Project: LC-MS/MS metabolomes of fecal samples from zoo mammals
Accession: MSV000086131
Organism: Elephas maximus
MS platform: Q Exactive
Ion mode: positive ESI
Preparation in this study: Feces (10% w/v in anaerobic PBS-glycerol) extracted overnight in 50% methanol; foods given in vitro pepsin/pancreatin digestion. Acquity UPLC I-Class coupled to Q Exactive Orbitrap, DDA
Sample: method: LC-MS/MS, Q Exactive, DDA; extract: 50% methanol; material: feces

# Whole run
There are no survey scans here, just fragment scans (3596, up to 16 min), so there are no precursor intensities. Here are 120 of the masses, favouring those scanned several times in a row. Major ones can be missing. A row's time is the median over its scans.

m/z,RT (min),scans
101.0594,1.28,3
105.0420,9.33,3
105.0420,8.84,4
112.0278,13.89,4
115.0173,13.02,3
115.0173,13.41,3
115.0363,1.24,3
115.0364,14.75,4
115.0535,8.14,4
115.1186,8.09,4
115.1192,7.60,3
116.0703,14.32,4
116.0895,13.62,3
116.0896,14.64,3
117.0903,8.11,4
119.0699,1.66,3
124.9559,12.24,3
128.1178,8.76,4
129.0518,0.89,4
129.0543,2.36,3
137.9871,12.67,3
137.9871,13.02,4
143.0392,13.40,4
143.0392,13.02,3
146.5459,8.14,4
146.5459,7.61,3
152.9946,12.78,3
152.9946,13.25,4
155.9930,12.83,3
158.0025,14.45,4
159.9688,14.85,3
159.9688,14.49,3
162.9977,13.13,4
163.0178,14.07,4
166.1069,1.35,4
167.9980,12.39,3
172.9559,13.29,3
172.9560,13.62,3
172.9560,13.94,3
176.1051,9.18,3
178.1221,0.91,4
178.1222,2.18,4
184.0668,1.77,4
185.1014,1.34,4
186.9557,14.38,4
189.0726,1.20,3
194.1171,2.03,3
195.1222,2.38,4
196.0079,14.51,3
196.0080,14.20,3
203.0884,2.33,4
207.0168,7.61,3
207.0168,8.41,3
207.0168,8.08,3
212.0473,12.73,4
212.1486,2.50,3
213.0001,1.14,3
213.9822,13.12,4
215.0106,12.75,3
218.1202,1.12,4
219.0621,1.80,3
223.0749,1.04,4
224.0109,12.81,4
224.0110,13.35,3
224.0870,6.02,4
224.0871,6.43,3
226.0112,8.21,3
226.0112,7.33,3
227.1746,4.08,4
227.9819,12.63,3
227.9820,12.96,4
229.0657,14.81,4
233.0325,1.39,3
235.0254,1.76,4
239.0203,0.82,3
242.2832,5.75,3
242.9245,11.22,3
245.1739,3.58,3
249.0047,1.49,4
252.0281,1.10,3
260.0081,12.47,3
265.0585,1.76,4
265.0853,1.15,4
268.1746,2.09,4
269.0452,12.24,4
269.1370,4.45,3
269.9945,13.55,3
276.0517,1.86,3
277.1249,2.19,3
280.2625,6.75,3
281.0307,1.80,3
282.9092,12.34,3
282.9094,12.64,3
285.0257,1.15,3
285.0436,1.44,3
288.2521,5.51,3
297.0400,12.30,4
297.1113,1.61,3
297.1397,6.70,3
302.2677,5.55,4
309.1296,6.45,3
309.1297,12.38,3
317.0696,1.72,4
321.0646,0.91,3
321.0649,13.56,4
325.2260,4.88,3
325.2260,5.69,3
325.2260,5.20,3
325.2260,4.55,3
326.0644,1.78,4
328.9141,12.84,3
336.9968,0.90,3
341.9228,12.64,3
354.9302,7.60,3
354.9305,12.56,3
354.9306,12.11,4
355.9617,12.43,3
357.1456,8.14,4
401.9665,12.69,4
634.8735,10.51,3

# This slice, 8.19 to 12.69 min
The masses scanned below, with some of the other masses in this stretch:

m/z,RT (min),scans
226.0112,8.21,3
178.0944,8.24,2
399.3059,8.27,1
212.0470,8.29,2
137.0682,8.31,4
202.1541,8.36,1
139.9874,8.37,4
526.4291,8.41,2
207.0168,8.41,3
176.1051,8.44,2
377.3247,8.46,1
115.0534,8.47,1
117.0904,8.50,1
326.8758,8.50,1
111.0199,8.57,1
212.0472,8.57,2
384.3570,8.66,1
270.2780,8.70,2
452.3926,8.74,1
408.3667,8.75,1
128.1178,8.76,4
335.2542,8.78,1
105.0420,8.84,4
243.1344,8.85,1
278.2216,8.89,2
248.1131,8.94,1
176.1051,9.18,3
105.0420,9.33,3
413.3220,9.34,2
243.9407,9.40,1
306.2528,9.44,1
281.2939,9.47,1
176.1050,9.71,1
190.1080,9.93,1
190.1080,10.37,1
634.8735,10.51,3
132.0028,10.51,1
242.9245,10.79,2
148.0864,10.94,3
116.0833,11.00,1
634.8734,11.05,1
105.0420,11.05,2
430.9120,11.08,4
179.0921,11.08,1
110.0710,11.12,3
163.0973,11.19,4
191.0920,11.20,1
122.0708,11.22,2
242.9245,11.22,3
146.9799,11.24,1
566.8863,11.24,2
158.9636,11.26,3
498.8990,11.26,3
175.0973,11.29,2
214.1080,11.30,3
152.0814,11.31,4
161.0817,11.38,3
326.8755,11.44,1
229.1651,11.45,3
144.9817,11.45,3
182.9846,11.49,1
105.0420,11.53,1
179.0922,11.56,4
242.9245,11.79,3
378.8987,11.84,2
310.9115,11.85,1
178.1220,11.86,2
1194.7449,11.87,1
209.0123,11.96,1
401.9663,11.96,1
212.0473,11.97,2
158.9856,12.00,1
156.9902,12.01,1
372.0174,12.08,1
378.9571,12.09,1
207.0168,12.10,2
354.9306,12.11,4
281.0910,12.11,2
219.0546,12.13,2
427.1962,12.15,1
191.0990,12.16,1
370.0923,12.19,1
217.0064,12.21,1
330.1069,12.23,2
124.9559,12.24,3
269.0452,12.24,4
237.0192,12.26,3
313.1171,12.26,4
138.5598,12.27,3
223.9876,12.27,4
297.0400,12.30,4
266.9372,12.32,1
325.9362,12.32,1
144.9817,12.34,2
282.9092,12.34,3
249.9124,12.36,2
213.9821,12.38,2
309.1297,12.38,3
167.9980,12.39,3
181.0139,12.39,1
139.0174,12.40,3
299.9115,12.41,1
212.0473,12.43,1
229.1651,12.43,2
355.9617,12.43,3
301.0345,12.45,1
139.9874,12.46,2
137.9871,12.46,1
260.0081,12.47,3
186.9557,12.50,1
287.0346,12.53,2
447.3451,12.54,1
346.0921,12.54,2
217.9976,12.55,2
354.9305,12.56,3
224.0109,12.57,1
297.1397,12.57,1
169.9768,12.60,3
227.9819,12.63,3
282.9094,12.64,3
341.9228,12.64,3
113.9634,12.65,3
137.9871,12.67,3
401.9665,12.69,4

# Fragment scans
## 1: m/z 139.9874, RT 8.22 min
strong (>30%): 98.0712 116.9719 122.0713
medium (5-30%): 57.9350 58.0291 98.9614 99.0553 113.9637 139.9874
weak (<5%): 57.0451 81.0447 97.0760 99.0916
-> Reads as inorganic or metal-containing ion. This scan alone may not settle the call. Estimated probability 0.78.

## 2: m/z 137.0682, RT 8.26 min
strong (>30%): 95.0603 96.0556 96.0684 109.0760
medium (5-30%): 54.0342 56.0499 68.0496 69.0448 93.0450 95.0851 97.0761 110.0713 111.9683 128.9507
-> Low-mass fragments fit 97.0761 C5H9N2+, 96.0556 C4H6N3+, 95.0603 C5H7N2+, 93.0450 C5H5N2+, 69.0448 C3H5N2+, 68.0496 C4H6N+, 56.0499 C3H6N+, 54.0342 C3H4N+.

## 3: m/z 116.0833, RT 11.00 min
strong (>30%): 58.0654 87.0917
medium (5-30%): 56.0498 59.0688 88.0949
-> Low-mass fragments fit 58.0654 C3H8N+, 56.0498 C3H6N+.

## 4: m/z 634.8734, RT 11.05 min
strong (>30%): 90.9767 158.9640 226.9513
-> Reads as salt cluster ion. Estimated probability 0.80.

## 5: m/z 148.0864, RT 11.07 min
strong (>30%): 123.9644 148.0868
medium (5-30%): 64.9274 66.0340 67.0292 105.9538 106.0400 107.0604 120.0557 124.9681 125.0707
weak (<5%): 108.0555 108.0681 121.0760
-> Ion formula probably C8H10N3+.

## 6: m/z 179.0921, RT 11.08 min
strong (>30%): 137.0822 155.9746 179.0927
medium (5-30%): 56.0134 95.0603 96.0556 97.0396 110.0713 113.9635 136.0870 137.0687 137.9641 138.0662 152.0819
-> Ion formula probably C8H11N4O+. Estimated probability 0.80.
Fragment ions:
- 56.0134 C2H2NO+
- 95.0603 C5H7N2+ loss of C3H4N2O
- 96.0556 C4H6N3+ loss of C4H5NO
- 97.0396 C4H5N2O+ loss of C4H6N2
- 110.0713 C5H8N3+ loss of C3H3NO
- 136.0870 C7H10N3+ loss of HNCO
- 137.0822 C6H9N4+ loss of C2H2O
- 138.0662 C6H8N3O+ loss of C2H3N
- 152.0819 C7H10N3O+ loss of HCN
- 179.0927 C8H11N4O+ (precursor)

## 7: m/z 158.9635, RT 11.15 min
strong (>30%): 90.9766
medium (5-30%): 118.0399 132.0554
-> Not annotated.

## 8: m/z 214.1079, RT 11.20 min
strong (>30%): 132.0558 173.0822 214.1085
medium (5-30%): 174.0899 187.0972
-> Composition C11H12N5+; not identified further. Estimated probability 1.00.
Fragment ions:
- 132.0558 C7H6N3+ loss of C4H6N2
- 173.0822 C9H9N4+ loss of C2H3N
- 174.0899 C9H10N4+•
- 187.0972 C10H11N4+ loss of HCN
- 214.1085 C11H12N5+ (precursor)

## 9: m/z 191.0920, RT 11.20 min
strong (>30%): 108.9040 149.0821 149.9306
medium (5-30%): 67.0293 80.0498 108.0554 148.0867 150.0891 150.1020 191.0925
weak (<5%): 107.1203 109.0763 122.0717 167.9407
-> Composition C9H11N4O+; not identified further. Estimated probability 0.99.
Fragment ions:
- 67.0293 C3H3N2+
- 80.0498 C5H6N+
- 108.0554 C5H6N3+ loss of C4H5NO
- 109.0763 C6H9N2+ loss of C3H2N2O
- 122.0717 C6H8N3+ loss of C3H3NO
- 148.0867 C8H10N3+ loss of HNCO
- 149.0821 C7H9N4+ loss of C2H2O
- 191.0925 C9H11N4O+ (precursor)

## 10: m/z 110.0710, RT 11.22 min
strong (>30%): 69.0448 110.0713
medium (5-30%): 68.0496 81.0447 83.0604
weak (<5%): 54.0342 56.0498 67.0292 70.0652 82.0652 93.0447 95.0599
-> Composition C5H8N3+; not identified further. Estimated probability 1.00.
Fragment ions:
- 54.0342 C3H4N+ loss of C2H4N2
- 56.0498 C3H6N+ loss of C2H2N2
- 68.0496 C4H6N+ loss of CH2N2
- 69.0448 C3H5N2+ loss of C2H3N
- 70.0652 C4H8N+ loss of CN2
- 81.0447 C4H5N2+ loss of CH3N
- 83.0604 C4H7N2+ loss of HCN
- 93.0447 C5H5N2+ loss of NH3
- 110.0713 C5H8N3+ (precursor)

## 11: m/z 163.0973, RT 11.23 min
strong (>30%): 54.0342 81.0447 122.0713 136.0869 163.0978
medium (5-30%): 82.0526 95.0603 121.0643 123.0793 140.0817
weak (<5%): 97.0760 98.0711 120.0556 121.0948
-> Composition C8H11N4+; not identified further. Estimated probability 1.00.
Fragment ions:
- 54.0342 C3H4N+
- 81.0447 C4H5N2+ loss of C4H6N2
- 95.0603 C5H7N2+ loss of C3H4N2
- 97.0760 C5H9N2+ loss of C3H2N2
- 98.0711 C4H8N3+ loss of C4H3N
- 122.0713 C6H8N3+ loss of C2H3N
- 123.0793 C6H9N3+•
- 136.0869 C7H10N3+ loss of HCN
- 163.0978 C8H11N4+ (precursor)

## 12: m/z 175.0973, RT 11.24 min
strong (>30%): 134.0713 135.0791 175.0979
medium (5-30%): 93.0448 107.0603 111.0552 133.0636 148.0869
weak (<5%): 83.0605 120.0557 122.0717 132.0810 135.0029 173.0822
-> Composition C9H11N4+; not identified further. Estimated probability 1.00.
Fragment ions:
- 83.0605 C4H7N2+ loss of C5H4N2
- 93.0448 C5H5N2+ loss of C4H6N2
- 107.0603 C6H7N2+ loss of C3H4N2
- 120.0557 C6H6N3+ loss of C3H5N
- 122.0717 C6H8N3+ loss of C3H3N
- 133.0636 C7H7N3+•
- 134.0713 C7H8N3+ loss of C2H3N
- 135.0791 C7H9N3+•
- 148.0869 C8H10N3+ loss of HCN
- 175.0979 C9H11N4+ (precursor)

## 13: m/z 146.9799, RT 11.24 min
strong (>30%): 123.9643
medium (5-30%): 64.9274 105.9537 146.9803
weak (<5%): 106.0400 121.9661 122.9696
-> Likely magnesium adduct ion: MgC2H4N2O2Cl+. Estimated probability 0.69.

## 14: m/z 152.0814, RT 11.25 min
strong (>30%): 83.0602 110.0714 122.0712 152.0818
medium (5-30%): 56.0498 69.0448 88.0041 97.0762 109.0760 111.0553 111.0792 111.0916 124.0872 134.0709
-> Composition C7H10N3O+; not identified further. Estimated probability 0.94.
Fragment ions:
- 56.0498 C3H6N+ loss of C4H4N2O
- 69.0448 C3H5N2+ loss of C4H5NO
- 83.0602 C4H7N2+ loss of C3H3NO
- 97.0762 C5H9N2+ loss of C2HNO
- 109.0760 C6H9N2+ loss of HNCO
- 110.0714 C5H8N3+ loss of C2H2O
- 111.0553 C5H7N2O+ loss of C2H3N
- 122.0712 C6H8N3+ loss of CH2O
- 124.0872 C6H10N3+ loss of CO
- 134.0709 C7H8N3+ loss of H2O
- 152.0818 C7H10N3O+ (precursor)

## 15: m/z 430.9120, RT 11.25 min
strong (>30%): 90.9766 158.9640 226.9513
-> Reads as salt cluster ion. Estimated probability 0.84.

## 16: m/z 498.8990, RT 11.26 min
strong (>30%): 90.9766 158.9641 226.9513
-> Reads as salt cluster ion. Estimated probability 0.96.

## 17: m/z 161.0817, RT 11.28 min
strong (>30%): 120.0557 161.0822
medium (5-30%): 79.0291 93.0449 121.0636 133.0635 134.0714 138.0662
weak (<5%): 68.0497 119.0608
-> Composition C8H9N4+; not identified further. Estimated probability 1.00.
Fragment ions:
- 79.0291 C4H3N2+ loss of C4H6N2
- 93.0449 C5H5N2+ loss of C3H4N2
- 120.0557 C6H6N3+ loss of C2H3N
- 121.0636 C6H7N3+•
- 134.0714 C7H8N3+ loss of HCN
- 161.0822 C8H9N4+ (precursor)

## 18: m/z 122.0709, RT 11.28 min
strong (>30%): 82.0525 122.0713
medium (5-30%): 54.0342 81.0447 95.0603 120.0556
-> Composition C6H8N3+; not identified further. Estimated probability 1.00.
Fragment ions:
- 54.0342 C3H4N+ loss of C3H4N2
- 81.0447 C4H5N2+ loss of C2H3N
- 95.0603 C5H7N2+ loss of HCN
- 122.0713 C6H8N3+ (precursor)

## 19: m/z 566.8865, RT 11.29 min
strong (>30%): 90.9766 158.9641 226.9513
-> Reads as salt cluster ion. Estimated probability 0.80.

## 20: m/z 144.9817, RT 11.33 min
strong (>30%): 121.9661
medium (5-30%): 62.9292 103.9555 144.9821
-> Reads as inorganic or metal-containing ion. Estimated probability 0.80.

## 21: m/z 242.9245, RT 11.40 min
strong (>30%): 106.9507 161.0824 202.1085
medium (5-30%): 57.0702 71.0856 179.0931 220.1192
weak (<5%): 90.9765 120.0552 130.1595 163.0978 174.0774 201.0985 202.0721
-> Unassigned.

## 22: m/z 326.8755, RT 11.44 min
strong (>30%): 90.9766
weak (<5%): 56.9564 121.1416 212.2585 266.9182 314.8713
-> Reads as inorganic or metal-containing ion. Estimated probability 0.65.

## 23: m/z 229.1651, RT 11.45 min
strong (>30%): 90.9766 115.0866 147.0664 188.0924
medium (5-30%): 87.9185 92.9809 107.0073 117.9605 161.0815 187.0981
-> Composition C10H21N4O2+; not identified further. This scan alone may not settle the call.

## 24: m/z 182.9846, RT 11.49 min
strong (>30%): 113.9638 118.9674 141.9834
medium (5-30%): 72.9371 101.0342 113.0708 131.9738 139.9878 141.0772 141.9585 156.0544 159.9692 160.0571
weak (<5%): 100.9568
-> Reads as inorganic or metal-containing ion. Estimated probability 0.80.

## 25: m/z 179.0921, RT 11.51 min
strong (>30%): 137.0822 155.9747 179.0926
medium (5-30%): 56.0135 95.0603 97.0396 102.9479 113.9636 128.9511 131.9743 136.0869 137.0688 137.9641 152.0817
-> Ion formula probably C8H11N4O+. Estimated probability 0.80.
Fragment ions:
- 56.0135 C2H2NO+
- 95.0603 C5H7N2+ loss of C3H4N2O
- 97.0396 C4H5N2O+ loss of C4H6N2
- 136.0869 C7H10N3+ loss of HNCO
- 137.0822 C6H9N4+ loss of C2H2O
- 152.0817 C7H10N3O+ loss of HCN
- 179.0926 C8H11N4O+ (precursor)

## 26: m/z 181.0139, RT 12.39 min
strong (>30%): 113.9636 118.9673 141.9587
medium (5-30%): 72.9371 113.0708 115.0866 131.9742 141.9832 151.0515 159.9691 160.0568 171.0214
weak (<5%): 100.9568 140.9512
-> Reads as inorganic or metal-containing ion. This scan alone may not settle the call. Estimated probability 0.78.

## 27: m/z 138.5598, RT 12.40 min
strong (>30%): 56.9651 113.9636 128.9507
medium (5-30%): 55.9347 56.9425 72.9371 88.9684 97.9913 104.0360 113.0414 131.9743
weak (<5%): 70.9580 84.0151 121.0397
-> Reads as inorganic or metal-containing ion. Estimated probability 0.80.

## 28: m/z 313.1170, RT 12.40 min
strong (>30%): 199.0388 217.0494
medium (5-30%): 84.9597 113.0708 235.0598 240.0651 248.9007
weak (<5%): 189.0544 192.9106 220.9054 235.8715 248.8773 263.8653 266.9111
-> Candidate ion formulas, none certain: C17H17N2O4+, score 0.56. Top candidate: [M+H]+ of C17H16N2O4. If C17H17N2O4+: fragments: 240.0651 C14H10NO3+, 217.0494 C12H9O4+, 199.0388 C12H7O3+, 113.0708 C5H9N2O+.

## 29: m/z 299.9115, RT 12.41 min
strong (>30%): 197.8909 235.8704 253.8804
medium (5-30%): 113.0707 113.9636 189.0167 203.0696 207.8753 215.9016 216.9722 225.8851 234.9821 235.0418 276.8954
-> Reads as inorganic or metal-containing ion. Estimated probability 0.80.

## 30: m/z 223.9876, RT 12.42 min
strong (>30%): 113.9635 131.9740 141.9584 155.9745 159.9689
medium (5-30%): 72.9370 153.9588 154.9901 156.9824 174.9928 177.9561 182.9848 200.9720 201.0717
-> Reads as inorganic or metal-containing ion. Estimated probability 0.80.

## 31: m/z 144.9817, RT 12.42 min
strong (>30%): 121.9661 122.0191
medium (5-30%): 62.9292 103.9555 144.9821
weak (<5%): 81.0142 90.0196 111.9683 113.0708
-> Reads as inorganic or metal-containing ion. Estimated probability 0.80.

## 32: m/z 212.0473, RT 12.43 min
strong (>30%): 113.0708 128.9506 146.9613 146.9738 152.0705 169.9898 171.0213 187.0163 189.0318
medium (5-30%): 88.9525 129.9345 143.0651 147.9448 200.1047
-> Likely iron adduct ion: FeC7H14N3O+. Estimated probability 0.94.

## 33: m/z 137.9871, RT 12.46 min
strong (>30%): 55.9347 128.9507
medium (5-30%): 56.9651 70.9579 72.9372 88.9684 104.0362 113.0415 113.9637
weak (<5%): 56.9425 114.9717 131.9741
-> Reads as inorganic or metal-containing ion. Estimated probability 0.80.

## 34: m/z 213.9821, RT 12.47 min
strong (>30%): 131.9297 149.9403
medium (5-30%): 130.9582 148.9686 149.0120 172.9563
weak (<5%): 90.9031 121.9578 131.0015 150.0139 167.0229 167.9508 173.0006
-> Reads as inorganic or metal-containing ion. Estimated probability 0.80.

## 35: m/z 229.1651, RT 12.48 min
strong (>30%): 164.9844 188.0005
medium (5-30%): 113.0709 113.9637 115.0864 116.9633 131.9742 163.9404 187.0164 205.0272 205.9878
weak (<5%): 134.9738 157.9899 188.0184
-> Composition C10H21N4O2+; not identified further. This scan alone may not settle the call. Much of the strong signal is not assigned to this ion.

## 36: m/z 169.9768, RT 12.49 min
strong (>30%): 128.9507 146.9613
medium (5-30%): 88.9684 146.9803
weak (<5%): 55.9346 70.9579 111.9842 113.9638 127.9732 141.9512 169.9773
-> Reads as inorganic or metal-containing ion. Estimated probability 0.80.

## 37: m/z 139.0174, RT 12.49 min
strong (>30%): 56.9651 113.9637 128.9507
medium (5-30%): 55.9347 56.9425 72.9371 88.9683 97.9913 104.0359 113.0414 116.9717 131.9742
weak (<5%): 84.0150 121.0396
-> Reads as inorganic or metal-containing ion. Estimated probability 0.80.

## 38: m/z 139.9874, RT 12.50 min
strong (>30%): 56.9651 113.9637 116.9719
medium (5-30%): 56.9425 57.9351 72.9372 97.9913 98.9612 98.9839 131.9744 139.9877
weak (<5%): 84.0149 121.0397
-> Reads as inorganic or metal-containing ion. Estimated probability 0.80.

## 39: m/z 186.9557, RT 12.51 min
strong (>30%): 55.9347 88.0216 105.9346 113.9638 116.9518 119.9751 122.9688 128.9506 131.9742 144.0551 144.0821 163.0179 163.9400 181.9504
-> Reads as inorganic or metal-containing ion. Estimated probability 0.80.

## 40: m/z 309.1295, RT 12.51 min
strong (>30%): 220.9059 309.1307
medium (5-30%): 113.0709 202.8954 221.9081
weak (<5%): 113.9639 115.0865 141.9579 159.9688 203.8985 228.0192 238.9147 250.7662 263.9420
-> Low-mass fragments fit 115.0865 C5H11N2O+, 113.0709 C5H9N2O+.

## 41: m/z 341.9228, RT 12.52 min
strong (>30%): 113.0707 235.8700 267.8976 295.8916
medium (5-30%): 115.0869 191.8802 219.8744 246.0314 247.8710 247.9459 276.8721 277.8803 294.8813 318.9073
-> Reads as inorganic or metal-containing ion. Estimated probability 0.80.

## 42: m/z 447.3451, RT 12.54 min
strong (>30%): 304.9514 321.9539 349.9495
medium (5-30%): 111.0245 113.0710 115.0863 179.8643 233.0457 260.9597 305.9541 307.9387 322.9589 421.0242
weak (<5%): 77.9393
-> Low-mass fragments fit 115.0863 C5H11N2O+, 113.0710 C5H9N2O+.

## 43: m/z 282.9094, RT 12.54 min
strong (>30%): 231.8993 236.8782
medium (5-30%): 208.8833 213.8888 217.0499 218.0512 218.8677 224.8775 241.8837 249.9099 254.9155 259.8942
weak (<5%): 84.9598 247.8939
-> Reads as inorganic or metal-containing ion. Estimated probability 0.80.

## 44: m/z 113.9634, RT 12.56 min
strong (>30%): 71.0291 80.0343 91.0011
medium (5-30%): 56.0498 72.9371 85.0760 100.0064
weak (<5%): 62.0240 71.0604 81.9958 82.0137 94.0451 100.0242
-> Likely iron adduct ion: FeC2H4NO+. This scan alone may not settle the call. Estimated probability 0.95.

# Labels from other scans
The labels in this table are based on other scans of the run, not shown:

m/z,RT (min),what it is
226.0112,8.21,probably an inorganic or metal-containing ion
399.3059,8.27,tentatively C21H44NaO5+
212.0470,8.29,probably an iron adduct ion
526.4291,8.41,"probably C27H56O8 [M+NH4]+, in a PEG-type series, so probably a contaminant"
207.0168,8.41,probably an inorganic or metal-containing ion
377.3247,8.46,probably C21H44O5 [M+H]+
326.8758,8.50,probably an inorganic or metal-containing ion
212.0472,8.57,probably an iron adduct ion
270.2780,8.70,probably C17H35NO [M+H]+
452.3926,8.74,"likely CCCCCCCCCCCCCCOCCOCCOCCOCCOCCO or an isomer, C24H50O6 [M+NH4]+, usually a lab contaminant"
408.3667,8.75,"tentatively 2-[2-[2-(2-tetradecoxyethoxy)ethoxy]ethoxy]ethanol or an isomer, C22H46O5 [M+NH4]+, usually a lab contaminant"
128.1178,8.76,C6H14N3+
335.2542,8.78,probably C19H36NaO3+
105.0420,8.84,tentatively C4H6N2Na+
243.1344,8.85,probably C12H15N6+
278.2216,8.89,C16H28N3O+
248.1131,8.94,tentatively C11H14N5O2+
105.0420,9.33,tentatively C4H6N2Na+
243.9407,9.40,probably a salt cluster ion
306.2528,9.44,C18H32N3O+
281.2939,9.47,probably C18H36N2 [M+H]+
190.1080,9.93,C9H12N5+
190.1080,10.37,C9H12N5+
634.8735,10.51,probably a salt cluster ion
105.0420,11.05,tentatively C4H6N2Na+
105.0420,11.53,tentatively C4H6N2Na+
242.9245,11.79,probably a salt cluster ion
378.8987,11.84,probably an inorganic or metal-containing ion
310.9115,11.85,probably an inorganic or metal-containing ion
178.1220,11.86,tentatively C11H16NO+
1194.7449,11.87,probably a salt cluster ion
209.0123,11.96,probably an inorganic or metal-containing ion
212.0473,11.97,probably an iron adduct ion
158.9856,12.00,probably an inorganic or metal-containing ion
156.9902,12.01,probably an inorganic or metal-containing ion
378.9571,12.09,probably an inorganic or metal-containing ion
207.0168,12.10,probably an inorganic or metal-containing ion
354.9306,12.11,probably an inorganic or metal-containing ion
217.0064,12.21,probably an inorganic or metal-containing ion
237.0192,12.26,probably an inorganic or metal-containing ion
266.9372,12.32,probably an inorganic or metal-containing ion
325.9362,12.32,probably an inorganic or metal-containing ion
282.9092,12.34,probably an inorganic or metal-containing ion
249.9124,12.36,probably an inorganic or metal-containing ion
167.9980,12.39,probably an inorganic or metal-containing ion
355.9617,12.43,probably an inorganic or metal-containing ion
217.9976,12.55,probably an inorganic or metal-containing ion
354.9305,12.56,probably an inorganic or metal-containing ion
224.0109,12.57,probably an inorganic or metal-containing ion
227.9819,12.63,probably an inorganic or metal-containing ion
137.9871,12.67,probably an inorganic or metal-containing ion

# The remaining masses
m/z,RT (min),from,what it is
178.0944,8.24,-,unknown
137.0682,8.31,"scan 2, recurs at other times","unknown (perhaps background, or a peak's tail)"
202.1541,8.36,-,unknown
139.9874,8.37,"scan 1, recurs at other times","probably an inorganic or metal-containing ion (perhaps background, or a peak's tail)"
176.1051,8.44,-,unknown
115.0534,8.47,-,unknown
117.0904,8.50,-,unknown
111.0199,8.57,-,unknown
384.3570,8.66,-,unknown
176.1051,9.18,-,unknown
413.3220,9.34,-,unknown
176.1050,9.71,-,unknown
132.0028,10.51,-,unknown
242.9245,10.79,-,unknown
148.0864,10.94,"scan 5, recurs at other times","tentatively C8H10N3+ (perhaps background, or a peak's tail)"
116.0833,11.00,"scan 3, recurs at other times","unknown (perhaps background, or a peak's tail)"
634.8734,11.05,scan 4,probably a salt cluster ion
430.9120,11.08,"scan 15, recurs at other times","probably a salt cluster ion (perhaps background, or a peak's tail)"
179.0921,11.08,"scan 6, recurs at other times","tentatively C8H11N4O+ (perhaps background, or a peak's tail)"
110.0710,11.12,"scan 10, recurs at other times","C5H8N3+ (perhaps background, or a peak's tail)"
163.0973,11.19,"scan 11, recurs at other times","C8H11N4+ (perhaps background, or a peak's tail)"
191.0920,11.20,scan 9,C9H11N4O+
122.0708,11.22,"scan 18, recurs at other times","C6H8N3+ (perhaps background, or a peak's tail)"
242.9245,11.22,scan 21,unknown
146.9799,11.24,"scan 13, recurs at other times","probably a magnesium adduct ion (perhaps background, or a peak's tail)"
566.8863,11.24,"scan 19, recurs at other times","probably a salt cluster ion (perhaps background, or a peak's tail)"
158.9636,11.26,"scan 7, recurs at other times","unknown (perhaps background, or a peak's tail)"
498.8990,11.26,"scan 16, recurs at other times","probably a salt cluster ion (perhaps background, or a peak's tail)"
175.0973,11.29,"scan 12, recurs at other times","C9H11N4+ (perhaps background, or a peak's tail)"
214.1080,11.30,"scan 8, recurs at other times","C11H12N5+ (perhaps background, or a peak's tail)"
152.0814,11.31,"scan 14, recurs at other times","C7H10N3O+ (perhaps background, or a peak's tail)"
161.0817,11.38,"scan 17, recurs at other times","C8H9N4+ (perhaps background, or a peak's tail)"
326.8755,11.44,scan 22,probably an inorganic or metal-containing ion
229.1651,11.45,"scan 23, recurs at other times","probably C10H21N4O2+ (perhaps background, or a peak's tail)"
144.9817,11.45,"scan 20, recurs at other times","probably an inorganic or metal-containing ion (perhaps background, or a peak's tail)"
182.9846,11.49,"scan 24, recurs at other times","probably an inorganic or metal-containing ion (perhaps background, or a peak's tail)"
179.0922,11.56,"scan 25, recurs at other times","tentatively C8H11N4O+ (perhaps background, or a peak's tail)"
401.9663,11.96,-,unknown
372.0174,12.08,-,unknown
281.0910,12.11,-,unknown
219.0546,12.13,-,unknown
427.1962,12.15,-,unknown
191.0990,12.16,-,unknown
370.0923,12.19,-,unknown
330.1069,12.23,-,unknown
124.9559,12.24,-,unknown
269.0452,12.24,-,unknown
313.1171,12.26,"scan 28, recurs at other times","unknown (perhaps background, or a peak's tail)"
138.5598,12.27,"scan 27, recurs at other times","probably an inorganic or metal-containing ion (perhaps background, or a peak's tail)"
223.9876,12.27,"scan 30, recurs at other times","probably an inorganic or metal-containing ion (perhaps background, or a peak's tail)"
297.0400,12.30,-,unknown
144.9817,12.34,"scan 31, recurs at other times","probably an inorganic or metal-containing ion (perhaps background, or a peak's tail)"
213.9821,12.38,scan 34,probably an inorganic or metal-containing ion
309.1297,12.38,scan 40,unknown
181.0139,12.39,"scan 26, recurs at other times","probably an inorganic or metal-containing ion (perhaps background, or a peak's tail)"
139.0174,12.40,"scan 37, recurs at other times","probably an inorganic or metal-containing ion (perhaps background, or a peak's tail)"
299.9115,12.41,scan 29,probably an inorganic or metal-containing ion
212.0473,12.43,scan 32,probably an iron adduct ion
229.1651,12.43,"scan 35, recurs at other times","probably C10H21N4O2+ (the spectrum may be mixed) (perhaps background, or a peak's tail)"
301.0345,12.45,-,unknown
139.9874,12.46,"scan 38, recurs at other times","probably an inorganic or metal-containing ion (perhaps background, or a peak's tail)"
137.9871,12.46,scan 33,probably an inorganic or metal-containing ion
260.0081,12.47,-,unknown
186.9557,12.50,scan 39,probably an inorganic or metal-containing ion
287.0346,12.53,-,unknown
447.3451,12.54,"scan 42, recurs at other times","unknown (perhaps background, or a peak's tail)"
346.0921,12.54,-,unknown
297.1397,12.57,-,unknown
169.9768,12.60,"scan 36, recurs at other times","probably an inorganic or metal-containing ion (perhaps background, or a peak's tail)"
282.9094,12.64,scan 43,probably an inorganic or metal-containing ion
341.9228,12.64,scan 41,probably an inorganic or metal-containing ion
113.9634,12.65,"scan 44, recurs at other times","probably an iron adduct ion (perhaps background, or a peak's tail)"
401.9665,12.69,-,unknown